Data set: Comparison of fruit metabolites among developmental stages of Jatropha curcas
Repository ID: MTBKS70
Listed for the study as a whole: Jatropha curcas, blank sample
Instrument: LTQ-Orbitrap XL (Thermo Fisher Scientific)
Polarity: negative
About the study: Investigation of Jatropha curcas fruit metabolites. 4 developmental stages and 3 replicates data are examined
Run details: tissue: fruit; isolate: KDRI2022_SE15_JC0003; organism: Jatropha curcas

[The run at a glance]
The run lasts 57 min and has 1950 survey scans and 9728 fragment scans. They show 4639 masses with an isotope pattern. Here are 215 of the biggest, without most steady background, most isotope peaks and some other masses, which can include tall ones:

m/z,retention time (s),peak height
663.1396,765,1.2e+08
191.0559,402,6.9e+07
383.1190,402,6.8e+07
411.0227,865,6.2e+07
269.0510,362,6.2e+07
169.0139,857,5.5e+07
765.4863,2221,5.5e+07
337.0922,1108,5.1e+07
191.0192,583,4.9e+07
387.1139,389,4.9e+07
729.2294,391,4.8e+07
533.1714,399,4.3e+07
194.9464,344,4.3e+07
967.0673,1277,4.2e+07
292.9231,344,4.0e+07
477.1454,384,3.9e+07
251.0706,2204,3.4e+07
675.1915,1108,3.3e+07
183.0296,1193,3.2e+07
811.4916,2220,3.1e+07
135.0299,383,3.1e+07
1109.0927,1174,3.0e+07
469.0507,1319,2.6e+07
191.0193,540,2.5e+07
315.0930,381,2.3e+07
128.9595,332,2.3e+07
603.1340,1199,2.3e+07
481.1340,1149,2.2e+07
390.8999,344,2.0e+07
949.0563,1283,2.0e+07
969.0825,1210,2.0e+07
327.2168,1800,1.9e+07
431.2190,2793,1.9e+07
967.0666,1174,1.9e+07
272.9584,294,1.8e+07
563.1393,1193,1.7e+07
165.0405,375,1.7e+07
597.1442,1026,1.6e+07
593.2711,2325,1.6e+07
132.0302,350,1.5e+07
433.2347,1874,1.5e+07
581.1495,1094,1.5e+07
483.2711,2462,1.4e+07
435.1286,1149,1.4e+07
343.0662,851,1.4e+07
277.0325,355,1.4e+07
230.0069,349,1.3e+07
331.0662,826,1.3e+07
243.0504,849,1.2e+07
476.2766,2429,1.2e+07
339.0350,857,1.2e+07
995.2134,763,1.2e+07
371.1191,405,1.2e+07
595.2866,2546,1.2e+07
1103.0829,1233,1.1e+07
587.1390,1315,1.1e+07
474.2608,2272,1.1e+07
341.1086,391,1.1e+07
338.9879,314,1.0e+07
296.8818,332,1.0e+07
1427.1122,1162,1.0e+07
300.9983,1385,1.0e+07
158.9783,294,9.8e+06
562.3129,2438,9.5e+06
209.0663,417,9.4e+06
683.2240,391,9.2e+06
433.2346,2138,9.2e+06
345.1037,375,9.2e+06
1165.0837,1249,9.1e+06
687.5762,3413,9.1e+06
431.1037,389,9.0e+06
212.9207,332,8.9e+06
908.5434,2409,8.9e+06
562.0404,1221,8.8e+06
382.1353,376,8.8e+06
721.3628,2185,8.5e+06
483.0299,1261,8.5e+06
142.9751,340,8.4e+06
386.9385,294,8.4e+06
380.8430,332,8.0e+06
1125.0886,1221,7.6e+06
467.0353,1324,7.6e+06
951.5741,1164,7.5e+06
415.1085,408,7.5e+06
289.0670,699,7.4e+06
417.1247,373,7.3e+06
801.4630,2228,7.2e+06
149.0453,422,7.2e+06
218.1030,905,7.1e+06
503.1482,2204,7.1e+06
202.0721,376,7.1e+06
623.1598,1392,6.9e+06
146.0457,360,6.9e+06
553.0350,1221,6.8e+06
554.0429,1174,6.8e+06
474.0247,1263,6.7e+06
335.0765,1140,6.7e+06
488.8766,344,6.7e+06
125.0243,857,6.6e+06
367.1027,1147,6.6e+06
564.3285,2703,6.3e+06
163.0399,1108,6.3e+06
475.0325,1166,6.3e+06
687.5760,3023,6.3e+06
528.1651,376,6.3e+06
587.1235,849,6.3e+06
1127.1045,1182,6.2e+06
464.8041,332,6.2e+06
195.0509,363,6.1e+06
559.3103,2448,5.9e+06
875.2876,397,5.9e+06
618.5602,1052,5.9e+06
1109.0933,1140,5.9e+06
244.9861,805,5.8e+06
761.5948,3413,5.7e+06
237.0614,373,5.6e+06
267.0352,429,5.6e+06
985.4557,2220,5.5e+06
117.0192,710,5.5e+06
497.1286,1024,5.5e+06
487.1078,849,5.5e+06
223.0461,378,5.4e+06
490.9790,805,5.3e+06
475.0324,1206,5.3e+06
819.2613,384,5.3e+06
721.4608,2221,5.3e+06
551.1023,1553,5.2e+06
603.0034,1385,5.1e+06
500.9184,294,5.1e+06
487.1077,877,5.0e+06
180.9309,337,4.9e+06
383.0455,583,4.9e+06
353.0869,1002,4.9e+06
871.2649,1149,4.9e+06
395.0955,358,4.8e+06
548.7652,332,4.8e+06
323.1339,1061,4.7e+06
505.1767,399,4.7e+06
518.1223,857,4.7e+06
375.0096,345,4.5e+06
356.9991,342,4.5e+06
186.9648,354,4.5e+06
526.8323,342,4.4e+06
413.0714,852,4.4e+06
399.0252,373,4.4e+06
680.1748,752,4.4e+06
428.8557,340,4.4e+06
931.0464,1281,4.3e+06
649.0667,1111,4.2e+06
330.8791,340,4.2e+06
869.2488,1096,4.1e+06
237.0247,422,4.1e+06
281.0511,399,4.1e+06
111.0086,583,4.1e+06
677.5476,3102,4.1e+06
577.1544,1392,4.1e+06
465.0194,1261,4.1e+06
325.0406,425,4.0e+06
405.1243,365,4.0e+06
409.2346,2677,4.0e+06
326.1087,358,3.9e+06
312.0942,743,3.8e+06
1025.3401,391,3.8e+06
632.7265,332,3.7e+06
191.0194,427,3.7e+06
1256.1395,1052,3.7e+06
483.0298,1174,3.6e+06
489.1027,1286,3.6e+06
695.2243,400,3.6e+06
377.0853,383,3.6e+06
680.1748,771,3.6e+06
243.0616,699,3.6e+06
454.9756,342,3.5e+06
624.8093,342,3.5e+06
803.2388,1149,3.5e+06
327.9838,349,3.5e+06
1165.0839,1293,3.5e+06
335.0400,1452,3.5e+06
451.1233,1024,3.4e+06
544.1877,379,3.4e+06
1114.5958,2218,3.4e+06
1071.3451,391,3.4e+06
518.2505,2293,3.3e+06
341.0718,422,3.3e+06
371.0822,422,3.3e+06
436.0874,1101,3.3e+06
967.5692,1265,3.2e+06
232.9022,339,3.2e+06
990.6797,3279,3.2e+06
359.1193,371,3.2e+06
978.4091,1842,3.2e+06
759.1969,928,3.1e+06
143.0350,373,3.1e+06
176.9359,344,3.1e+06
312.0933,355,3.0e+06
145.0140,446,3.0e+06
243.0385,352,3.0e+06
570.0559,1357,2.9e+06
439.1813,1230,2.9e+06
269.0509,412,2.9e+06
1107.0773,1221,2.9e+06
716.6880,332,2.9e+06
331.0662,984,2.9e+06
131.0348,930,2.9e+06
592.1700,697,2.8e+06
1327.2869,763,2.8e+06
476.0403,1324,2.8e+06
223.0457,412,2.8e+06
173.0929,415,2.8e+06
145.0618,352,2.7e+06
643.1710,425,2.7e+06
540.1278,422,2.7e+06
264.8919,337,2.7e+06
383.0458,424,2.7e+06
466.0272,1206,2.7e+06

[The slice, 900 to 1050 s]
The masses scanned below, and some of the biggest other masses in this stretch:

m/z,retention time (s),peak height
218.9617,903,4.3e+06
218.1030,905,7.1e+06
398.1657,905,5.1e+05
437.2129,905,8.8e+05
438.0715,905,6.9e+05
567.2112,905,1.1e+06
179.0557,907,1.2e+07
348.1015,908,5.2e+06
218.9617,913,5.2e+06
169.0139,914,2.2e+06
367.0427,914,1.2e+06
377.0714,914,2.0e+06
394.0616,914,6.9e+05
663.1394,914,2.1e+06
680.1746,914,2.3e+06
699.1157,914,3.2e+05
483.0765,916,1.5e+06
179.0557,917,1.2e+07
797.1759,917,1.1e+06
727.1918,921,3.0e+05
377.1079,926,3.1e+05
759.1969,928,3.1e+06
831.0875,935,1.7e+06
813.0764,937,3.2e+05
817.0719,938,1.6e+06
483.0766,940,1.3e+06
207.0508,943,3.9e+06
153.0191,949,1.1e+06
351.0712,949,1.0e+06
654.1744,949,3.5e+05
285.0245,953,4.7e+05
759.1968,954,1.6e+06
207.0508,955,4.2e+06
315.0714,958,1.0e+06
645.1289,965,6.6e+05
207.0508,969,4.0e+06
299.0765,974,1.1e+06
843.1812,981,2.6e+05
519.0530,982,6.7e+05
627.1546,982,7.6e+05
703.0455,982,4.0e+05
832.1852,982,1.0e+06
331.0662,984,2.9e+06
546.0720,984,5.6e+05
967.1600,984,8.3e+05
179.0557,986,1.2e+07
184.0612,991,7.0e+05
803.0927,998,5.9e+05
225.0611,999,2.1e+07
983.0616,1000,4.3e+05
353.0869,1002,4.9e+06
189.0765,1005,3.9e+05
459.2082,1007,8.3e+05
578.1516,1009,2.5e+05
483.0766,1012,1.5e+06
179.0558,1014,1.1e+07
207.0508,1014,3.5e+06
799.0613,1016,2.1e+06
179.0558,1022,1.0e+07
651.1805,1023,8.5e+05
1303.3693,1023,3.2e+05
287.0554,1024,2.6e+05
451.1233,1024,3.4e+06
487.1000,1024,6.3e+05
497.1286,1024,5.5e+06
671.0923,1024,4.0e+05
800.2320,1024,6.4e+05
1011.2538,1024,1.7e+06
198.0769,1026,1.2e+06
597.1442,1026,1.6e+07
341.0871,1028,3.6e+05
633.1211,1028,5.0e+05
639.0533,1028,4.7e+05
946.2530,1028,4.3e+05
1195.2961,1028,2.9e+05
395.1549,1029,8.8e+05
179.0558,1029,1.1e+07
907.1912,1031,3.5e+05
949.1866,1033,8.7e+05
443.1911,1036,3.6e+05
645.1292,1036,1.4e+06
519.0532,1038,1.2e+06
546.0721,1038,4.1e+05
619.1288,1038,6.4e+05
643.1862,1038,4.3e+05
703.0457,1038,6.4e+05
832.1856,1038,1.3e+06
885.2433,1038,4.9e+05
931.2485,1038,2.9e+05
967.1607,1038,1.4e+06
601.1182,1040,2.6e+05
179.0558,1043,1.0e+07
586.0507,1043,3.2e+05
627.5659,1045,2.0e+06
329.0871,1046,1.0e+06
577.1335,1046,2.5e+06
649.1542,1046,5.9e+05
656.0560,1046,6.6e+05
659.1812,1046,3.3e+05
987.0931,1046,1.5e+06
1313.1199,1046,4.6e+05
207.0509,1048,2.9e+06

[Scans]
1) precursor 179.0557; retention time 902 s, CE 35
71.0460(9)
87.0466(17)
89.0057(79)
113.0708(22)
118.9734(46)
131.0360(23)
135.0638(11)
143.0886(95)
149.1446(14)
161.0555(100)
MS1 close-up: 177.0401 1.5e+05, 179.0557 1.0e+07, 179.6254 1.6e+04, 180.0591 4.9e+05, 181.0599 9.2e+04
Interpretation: Best ion formula, uncertain: C6H11O6-. A better scan would help confirm this. Some main peaks are unassigned, so the spectrum may be mixed.

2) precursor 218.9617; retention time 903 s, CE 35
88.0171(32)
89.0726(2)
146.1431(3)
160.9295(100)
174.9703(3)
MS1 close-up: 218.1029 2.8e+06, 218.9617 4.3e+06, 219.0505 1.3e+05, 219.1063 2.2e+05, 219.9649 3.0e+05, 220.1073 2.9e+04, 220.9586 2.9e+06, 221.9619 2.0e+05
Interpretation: Composition C8H5Cl2O3-; not identified further. A better scan would help confirm this. Some main peaks are unassigned, so the spectrum may be mixed.

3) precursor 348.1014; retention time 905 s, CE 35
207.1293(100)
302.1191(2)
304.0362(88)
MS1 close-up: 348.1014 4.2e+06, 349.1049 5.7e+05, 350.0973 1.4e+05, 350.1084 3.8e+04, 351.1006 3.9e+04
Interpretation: Best ion formula, uncertain: C16H18N3O4S-. A better scan would help confirm this. Some main peaks are unassigned, so the spectrum may be mixed.

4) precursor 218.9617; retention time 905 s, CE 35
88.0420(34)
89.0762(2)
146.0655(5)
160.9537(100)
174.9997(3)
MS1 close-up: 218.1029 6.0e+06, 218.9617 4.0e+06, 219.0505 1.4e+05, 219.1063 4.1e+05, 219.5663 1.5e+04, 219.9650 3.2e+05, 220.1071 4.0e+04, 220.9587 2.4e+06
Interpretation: Best ion formula, uncertain: C8H5Cl2O3-. A better scan would help confirm this. Some main peaks are unassigned, so the spectrum may be mixed.

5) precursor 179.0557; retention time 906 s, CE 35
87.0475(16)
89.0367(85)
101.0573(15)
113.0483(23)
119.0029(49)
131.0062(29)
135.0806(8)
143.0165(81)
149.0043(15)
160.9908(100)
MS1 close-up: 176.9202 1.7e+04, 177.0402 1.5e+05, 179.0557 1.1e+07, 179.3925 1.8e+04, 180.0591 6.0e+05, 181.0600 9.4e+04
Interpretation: Best ion formula, uncertain: C6H11O6-. A better scan would help confirm this. Some main peaks are unassigned, so the spectrum may be mixed.

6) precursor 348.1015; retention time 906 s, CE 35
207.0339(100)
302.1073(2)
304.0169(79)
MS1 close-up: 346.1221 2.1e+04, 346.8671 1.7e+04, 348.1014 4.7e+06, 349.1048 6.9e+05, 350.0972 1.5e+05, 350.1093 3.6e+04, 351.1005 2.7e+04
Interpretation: Tentatively Ampicillin, CC1(C)SC2C(NC(=O)C(N)c3ccccc3)C(=O)N2C1C(=O)O or a related isomer (C16H19N3O4S, [M-H]-). A better scan would help confirm this.

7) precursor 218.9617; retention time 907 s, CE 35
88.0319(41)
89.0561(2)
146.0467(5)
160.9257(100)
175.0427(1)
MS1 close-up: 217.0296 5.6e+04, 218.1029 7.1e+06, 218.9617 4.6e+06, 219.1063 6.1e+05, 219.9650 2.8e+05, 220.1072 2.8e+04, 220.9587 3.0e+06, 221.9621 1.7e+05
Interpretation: Best ion formula, uncertain: C8H5Cl2O3-. A better scan would help confirm this. Some main peaks are unassigned, so the spectrum may be mixed.

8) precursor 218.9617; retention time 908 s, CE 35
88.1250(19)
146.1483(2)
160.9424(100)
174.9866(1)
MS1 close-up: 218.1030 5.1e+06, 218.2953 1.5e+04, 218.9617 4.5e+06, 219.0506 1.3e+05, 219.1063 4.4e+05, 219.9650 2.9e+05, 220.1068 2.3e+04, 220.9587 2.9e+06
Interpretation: Likely inorganic or metal-containing ion.

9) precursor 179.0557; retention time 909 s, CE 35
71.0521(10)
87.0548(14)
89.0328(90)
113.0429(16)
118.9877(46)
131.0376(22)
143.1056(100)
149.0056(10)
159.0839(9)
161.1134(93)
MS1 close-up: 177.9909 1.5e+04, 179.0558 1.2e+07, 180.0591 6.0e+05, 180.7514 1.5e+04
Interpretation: Best ion formula, uncertain: C6H11O6-. A better scan would help confirm this. Some main peaks are unassigned, so the spectrum may be mixed.

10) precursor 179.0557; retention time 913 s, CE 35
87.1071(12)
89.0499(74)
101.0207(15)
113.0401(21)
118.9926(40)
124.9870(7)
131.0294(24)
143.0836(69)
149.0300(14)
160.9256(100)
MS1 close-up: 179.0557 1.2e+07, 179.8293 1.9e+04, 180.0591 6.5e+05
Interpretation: Best ion formula, uncertain: C6H11O6-. A better scan would help confirm this. Some main peaks are unassigned, so the spectrum may be mixed.

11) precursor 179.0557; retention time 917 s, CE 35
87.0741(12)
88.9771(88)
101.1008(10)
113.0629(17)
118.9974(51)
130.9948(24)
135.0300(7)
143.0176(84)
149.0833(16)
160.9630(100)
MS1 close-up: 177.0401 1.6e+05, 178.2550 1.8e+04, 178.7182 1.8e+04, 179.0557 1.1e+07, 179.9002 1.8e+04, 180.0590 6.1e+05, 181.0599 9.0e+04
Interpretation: Best ion formula, uncertain: C6H11O6-. A better scan would help confirm this. Some main peaks are unassigned, so the spectrum may be mixed.

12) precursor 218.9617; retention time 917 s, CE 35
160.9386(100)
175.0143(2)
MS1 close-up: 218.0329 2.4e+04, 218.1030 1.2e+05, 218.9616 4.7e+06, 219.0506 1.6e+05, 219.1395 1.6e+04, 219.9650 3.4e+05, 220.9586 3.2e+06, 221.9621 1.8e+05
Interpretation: Best ion formula, uncertain: C8H5Cl2O3-. Some main peaks are unassigned, so the spectrum may be mixed.

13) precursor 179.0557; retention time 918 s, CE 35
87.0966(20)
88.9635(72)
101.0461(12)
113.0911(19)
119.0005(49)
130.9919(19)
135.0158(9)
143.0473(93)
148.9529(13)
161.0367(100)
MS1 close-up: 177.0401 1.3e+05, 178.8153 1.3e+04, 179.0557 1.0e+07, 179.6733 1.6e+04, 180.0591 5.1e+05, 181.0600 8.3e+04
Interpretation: Best ion formula, uncertain: C6H11O6-. A better scan would help confirm this. Some main peaks are unassigned, so the spectrum may be mixed.

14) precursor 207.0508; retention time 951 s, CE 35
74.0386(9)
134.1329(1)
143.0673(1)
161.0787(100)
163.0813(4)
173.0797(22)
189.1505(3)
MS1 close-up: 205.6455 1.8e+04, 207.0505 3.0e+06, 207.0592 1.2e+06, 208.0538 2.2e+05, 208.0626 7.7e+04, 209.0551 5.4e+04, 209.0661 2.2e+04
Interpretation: Best ion formula, uncertain: C11H11O2S-. Possibly formed in the source. Some main peaks are unassigned, so the spectrum may be mixed.

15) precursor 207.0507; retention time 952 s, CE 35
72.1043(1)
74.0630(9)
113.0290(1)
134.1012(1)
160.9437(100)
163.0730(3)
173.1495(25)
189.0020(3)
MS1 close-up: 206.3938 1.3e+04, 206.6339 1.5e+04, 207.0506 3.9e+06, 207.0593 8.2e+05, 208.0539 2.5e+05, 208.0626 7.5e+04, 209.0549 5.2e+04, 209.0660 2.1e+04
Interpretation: Best ion formula, uncertain: C11H11O2S-. Possibly formed in the source. Some main peaks are unassigned, so the spectrum may be mixed.

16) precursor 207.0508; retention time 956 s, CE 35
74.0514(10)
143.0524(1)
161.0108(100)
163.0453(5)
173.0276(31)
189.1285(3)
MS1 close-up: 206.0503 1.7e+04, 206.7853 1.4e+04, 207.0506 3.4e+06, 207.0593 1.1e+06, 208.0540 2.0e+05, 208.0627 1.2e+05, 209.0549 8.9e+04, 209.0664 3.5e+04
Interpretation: Best ion formula, uncertain: C7H11O7-. Another ion of the same compound would help confirm this.
Peak formulas, by exact mass:
161.0108 C5H5O6- (C2H6O lost)

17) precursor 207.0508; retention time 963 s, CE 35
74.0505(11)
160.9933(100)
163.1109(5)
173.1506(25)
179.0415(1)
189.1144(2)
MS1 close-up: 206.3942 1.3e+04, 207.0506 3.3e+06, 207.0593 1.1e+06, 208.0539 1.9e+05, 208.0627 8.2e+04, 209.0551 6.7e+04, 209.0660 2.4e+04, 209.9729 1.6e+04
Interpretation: Best ion formula, uncertain: C7H11O7-. Another ion of the same compound would help confirm this. Some main peaks are unassigned, so the spectrum may be mixed.

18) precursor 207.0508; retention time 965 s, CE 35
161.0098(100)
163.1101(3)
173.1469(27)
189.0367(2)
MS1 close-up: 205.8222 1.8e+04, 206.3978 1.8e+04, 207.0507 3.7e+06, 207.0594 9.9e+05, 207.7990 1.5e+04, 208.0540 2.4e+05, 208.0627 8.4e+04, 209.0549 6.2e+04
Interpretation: Best ion formula, uncertain: C7H11O7-.
Peak formulas, by exact mass:
161.0098 C5H5O6- (C2H6O lost)

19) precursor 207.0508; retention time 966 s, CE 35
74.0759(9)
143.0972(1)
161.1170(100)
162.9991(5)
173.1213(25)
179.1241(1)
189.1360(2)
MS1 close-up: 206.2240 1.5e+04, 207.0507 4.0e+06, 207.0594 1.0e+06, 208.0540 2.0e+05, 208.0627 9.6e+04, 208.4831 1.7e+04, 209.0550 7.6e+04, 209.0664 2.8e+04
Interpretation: Best ion formula, uncertain: C7H11O7-. Another ion of the same compound would help confirm this. Some main peaks are unassigned, so the spectrum may be mixed.

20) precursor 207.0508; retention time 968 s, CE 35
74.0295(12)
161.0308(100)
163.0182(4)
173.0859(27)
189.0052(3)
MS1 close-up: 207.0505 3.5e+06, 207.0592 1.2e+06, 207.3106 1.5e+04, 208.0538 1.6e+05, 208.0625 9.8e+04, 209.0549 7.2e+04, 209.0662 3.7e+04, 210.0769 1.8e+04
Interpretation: Best ion formula, uncertain: C7H11O7-. Another ion of the same compound would help confirm this. Some main peaks are unassigned, so the spectrum may be mixed.

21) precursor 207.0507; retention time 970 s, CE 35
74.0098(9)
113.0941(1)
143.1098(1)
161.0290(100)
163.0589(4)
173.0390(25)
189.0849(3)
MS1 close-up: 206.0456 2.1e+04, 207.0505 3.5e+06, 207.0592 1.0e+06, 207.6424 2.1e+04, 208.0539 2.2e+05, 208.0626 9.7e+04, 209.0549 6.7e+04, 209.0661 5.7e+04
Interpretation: Best ion formula, uncertain: C7H11O7-. Another ion of the same compound would help confirm this. Some main peaks are unassigned, so the spectrum may be mixed.

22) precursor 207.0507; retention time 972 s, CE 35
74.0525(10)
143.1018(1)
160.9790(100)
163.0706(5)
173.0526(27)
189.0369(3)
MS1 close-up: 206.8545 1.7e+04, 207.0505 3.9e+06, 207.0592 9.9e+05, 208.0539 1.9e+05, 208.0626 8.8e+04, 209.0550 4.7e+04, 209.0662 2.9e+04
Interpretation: Best ion formula, uncertain: C7H11O7-. Another ion of the same compound would help confirm this. Some main peaks are unassigned, so the spectrum may be mixed.

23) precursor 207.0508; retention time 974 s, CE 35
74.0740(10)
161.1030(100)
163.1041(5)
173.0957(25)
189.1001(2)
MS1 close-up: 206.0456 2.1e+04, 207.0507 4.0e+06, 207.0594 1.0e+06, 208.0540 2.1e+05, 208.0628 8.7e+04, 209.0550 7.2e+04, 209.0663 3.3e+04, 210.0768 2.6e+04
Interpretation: Best ion formula, uncertain: C7H11O7-. Another ion of the same compound would help confirm this. Some main peaks are unassigned, so the spectrum may be mixed.

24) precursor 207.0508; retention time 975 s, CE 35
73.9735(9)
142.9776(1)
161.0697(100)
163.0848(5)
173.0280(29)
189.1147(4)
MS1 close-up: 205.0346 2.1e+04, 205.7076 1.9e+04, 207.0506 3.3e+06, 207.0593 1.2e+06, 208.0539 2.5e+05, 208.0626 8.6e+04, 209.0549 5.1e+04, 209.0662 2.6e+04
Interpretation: Best ion formula, uncertain: C7H11O7-. Another ion of the same compound would help confirm this. Some main peaks are unassigned, so the spectrum may be mixed.

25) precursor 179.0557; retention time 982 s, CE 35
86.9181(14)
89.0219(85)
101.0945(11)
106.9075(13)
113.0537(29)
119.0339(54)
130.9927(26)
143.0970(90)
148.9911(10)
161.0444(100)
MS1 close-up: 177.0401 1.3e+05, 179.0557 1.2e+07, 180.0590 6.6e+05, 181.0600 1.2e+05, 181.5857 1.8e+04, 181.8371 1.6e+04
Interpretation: Best ion formula, uncertain: C6H11O6-. Some main peaks are unassigned, so the spectrum may be mixed.

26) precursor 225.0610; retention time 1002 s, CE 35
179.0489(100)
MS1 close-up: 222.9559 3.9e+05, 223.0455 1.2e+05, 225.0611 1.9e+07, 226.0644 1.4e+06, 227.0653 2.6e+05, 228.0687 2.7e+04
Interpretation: Best ion formula, uncertain: C7H13O8-. A better scan would help confirm this. Some main peaks are unassigned, so the spectrum may be mixed.

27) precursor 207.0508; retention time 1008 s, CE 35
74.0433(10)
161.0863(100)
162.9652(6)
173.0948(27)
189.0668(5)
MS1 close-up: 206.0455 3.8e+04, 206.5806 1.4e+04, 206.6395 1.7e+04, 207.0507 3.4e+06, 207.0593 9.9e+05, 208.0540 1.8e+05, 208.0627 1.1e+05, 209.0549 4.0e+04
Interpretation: Best ion formula, uncertain: C7H11O7-. Another ion of the same compound would help confirm this. Some main peaks are unassigned, so the spectrum may be mixed.

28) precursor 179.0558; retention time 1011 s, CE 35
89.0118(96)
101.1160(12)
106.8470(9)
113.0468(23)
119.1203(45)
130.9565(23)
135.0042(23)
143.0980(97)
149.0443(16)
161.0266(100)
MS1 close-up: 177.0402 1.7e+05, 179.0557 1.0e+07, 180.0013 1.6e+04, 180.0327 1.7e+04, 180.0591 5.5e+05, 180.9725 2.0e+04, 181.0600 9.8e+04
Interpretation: Best ion formula, uncertain: C6H11O6-. Another ion of the same compound would help confirm this. Some main peaks are unassigned, so the spectrum may be mixed.

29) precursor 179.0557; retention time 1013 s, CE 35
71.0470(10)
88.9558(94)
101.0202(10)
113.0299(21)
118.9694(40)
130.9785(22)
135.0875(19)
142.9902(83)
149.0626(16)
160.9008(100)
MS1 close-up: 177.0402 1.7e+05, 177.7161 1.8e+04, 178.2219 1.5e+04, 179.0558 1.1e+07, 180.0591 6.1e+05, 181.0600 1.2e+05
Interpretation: Best ion formula, uncertain: C6H11O6-. Another ion of the same compound would help confirm this. Some main peaks are unassigned, so the spectrum may be mixed.

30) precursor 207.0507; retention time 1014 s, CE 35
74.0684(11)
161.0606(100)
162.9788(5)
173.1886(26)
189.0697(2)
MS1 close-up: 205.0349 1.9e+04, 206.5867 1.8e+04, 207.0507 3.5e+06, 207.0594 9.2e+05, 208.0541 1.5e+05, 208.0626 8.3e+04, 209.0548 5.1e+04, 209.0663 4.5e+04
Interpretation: Best ion formula, uncertain: C7H11O7-. Another ion of the same compound would help confirm this. Some main peaks are unassigned, so the spectrum may be mixed.

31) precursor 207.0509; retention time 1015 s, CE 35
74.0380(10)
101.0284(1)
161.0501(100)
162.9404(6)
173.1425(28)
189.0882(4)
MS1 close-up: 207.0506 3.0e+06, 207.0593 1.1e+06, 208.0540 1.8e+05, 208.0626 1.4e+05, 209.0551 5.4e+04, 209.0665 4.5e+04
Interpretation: Best ion formula, uncertain: C7H11O7-. Some main peaks are unassigned, so the spectrum may be mixed.

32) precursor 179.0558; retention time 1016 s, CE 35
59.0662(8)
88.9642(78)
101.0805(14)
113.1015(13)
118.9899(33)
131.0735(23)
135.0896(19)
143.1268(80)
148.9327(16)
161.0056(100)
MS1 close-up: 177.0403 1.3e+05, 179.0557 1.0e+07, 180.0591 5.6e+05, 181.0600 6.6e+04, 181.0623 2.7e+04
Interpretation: Best ion formula, uncertain: C6H11O6-. Another ion of the same compound would help confirm this. Some main peaks are unassigned, so the spectrum may be mixed.

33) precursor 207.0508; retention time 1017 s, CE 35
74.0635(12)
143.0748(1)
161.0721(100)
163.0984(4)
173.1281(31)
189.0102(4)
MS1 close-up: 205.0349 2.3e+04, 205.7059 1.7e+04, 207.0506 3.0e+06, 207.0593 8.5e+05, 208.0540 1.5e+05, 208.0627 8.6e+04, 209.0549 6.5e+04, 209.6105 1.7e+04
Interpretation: Best ion formula, uncertain: C7H11O7-. Another ion of the same compound would help confirm this. Some main peaks are unassigned, so the spectrum may be mixed.

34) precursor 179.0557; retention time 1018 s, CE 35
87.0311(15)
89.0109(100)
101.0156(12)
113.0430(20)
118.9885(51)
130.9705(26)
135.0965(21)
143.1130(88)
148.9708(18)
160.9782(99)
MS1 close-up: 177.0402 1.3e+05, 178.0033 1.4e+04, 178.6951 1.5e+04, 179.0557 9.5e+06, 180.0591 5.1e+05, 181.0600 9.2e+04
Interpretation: Best ion formula, uncertain: C6H11O6-. Another ion of the same compound would help confirm this. Some main peaks are unassigned, so the spectrum may be mixed.

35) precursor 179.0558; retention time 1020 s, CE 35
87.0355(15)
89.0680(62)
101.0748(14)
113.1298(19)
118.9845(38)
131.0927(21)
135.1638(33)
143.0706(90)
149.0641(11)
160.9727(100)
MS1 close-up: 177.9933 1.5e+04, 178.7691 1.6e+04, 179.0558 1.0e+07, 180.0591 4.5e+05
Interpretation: Best ion formula, uncertain: C6H11O6-. Another ion of the same compound would help confirm this. Some main peaks are unassigned, so the spectrum may be mixed.

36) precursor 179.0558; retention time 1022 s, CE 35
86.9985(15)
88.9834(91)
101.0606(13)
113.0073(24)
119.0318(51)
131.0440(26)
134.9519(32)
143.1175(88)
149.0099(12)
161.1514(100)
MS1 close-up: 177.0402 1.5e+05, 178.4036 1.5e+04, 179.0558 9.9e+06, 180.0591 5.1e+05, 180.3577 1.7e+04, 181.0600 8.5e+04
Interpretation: Best ion formula, uncertain: C6H11O6-. Another ion of the same compound would help confirm this. Some main peaks are unassigned, so the spectrum may be mixed.

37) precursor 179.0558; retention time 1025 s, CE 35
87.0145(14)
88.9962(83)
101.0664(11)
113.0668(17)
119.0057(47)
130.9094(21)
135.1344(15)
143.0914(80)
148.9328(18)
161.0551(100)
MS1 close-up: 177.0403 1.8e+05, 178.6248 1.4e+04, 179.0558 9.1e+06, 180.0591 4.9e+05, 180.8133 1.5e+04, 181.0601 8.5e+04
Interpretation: Best ion formula, uncertain: C6H11O6-. Another ion of the same compound would help confirm this. Some main peaks are unassigned, so the spectrum may be mixed.

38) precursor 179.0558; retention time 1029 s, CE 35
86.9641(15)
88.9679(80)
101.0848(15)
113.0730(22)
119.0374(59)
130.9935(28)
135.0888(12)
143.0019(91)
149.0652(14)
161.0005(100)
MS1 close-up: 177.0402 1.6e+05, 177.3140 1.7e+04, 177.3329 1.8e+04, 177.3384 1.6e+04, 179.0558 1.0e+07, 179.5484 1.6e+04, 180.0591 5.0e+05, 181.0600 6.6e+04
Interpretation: Best ion formula, uncertain: C6H11O6-. Another ion of the same compound would help confirm this. Some main peaks are unassigned, so the spectrum may be mixed.

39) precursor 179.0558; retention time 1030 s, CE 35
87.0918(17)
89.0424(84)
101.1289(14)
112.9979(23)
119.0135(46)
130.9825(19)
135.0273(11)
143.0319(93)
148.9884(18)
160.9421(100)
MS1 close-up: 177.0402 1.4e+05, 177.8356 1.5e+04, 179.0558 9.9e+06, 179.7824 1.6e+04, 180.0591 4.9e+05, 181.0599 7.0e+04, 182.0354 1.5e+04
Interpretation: Best ion formula, uncertain: C6H11O6-. Another ion of the same compound would help confirm this. Some main peaks are unassigned, so the spectrum may be mixed.

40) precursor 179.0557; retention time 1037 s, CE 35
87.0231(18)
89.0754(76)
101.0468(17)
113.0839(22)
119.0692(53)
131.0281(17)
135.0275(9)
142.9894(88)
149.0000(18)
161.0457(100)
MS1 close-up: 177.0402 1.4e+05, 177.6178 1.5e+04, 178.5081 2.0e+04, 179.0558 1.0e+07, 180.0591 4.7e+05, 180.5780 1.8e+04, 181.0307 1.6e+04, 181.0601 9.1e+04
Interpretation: Best ion formula, uncertain: C6H11O6-. Another ion of the same compound would help confirm this. Some main peaks are unassigned, so the spectrum may be mixed.

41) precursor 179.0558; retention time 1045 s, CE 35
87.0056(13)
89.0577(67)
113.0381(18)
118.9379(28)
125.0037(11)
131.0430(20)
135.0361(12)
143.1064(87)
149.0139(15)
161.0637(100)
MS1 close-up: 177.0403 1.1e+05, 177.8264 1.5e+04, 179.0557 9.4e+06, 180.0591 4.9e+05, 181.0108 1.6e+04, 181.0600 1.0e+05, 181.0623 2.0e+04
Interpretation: Best ion formula, uncertain: C6H11O6-. Another ion of the same compound would help confirm this. Some main peaks are unassigned, so the spectrum may be mixed.

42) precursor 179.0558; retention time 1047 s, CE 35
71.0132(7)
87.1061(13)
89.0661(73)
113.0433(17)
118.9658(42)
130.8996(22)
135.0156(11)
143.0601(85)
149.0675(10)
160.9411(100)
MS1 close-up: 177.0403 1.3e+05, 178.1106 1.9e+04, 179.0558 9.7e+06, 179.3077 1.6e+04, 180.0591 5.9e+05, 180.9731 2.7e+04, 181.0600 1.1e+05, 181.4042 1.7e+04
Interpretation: Best ion formula, uncertain: C6H11O6-. Another ion of the same compound would help confirm this. Some main peaks are unassigned, so the spectrum may be mixed.

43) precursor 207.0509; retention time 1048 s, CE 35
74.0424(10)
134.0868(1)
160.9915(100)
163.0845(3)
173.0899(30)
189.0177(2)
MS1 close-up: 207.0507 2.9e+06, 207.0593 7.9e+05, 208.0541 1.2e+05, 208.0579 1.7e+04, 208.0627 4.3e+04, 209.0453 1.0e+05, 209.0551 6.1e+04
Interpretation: Best ion formula, uncertain: C7H11O7-. Another ion of the same compound would help confirm this. Some main peaks are unassigned, so the spectrum may be mixed.

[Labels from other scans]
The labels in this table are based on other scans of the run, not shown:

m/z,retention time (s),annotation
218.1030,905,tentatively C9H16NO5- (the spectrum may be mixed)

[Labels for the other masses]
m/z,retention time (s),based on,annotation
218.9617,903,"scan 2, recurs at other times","probably C8H5Cl2O3- (the spectrum may be mixed) (perhaps background, or a peak's tail)"
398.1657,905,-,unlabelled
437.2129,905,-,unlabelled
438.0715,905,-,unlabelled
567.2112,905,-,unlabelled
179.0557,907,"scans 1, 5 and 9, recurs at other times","tentatively C6H11O6- (the spectrum may be mixed) (perhaps background, or a peak's tail)"
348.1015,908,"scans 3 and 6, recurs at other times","tentatively Ampicillin or an isomer, C16H19N3O4S [M-H]- (perhaps background, or a peak's tail)"
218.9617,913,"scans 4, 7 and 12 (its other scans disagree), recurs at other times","tentatively C8H5Cl2O3- (the spectrum may be mixed) (perhaps background, or a peak's tail)"
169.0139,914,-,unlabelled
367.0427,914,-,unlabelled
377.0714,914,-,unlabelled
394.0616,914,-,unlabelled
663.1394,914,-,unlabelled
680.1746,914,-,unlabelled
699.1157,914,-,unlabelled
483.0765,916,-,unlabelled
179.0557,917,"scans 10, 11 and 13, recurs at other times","tentatively C6H11O6- (the spectrum may be mixed) (perhaps background, or a peak's tail)"
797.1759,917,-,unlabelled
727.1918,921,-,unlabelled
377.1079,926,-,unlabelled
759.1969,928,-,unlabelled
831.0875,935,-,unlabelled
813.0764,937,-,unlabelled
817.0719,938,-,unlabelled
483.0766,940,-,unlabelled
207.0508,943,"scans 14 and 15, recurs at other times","tentatively C11H11O2S- (the spectrum may be mixed) (perhaps background, or a peak's tail)"
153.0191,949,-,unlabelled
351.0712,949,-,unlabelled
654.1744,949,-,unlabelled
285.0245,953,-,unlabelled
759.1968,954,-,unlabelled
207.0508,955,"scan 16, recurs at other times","tentatively C7H11O7- (perhaps background, or a peak's tail)"
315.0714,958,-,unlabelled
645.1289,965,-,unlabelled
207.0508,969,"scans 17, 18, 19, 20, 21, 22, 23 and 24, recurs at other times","tentatively C7H11O7- (the spectrum may be mixed) (perhaps background, or a peak's tail)"
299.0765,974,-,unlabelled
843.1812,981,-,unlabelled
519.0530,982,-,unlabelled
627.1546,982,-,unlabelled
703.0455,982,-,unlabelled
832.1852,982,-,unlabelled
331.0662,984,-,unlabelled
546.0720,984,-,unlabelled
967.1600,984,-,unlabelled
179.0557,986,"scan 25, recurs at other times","tentatively C6H11O6- (the spectrum may be mixed) (perhaps background, or a peak's tail)"
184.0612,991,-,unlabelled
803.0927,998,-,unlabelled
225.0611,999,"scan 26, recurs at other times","tentatively C7H13O8- (the spectrum may be mixed) (perhaps background, or a peak's tail)"
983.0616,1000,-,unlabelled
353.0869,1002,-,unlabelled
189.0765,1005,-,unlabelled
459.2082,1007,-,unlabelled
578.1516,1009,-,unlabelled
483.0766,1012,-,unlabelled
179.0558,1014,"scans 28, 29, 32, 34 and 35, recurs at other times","tentatively C6H11O6- (the spectrum may be mixed) (perhaps background, or a peak's tail)"
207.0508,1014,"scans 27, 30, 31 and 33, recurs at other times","tentatively C7H11O7- (the spectrum may be mixed) (perhaps background, or a peak's tail)"
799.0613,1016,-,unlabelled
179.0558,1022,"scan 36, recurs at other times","tentatively C6H11O6- (the spectrum may be mixed) (perhaps background, or a peak's tail)"
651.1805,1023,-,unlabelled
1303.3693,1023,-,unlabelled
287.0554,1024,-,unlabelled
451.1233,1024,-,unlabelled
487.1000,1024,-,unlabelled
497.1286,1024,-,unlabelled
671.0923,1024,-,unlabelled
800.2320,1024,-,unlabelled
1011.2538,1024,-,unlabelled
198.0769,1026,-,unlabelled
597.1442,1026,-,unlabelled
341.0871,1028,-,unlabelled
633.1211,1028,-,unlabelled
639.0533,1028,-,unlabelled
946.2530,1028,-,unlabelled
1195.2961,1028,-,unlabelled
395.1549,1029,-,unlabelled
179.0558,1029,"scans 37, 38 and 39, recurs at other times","tentatively C6H11O6- (the spectrum may be mixed) (perhaps background, or a peak's tail)"
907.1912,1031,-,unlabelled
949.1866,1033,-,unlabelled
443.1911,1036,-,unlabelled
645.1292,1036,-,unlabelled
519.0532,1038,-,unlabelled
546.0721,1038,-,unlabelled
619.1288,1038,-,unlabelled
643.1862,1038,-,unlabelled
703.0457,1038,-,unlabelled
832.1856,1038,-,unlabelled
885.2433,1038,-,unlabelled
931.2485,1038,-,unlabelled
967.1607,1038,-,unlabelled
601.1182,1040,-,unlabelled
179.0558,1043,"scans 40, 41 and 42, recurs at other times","tentatively C6H11O6- (the spectrum may be mixed) (perhaps background, or a peak's tail)"
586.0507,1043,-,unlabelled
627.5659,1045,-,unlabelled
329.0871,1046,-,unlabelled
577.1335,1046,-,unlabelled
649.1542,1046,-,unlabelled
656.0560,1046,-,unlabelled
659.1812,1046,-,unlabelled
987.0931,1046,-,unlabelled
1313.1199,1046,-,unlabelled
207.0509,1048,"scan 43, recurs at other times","tentatively C7H11O7- (the spectrum may be mixed) (perhaps background, or a peak's tail)"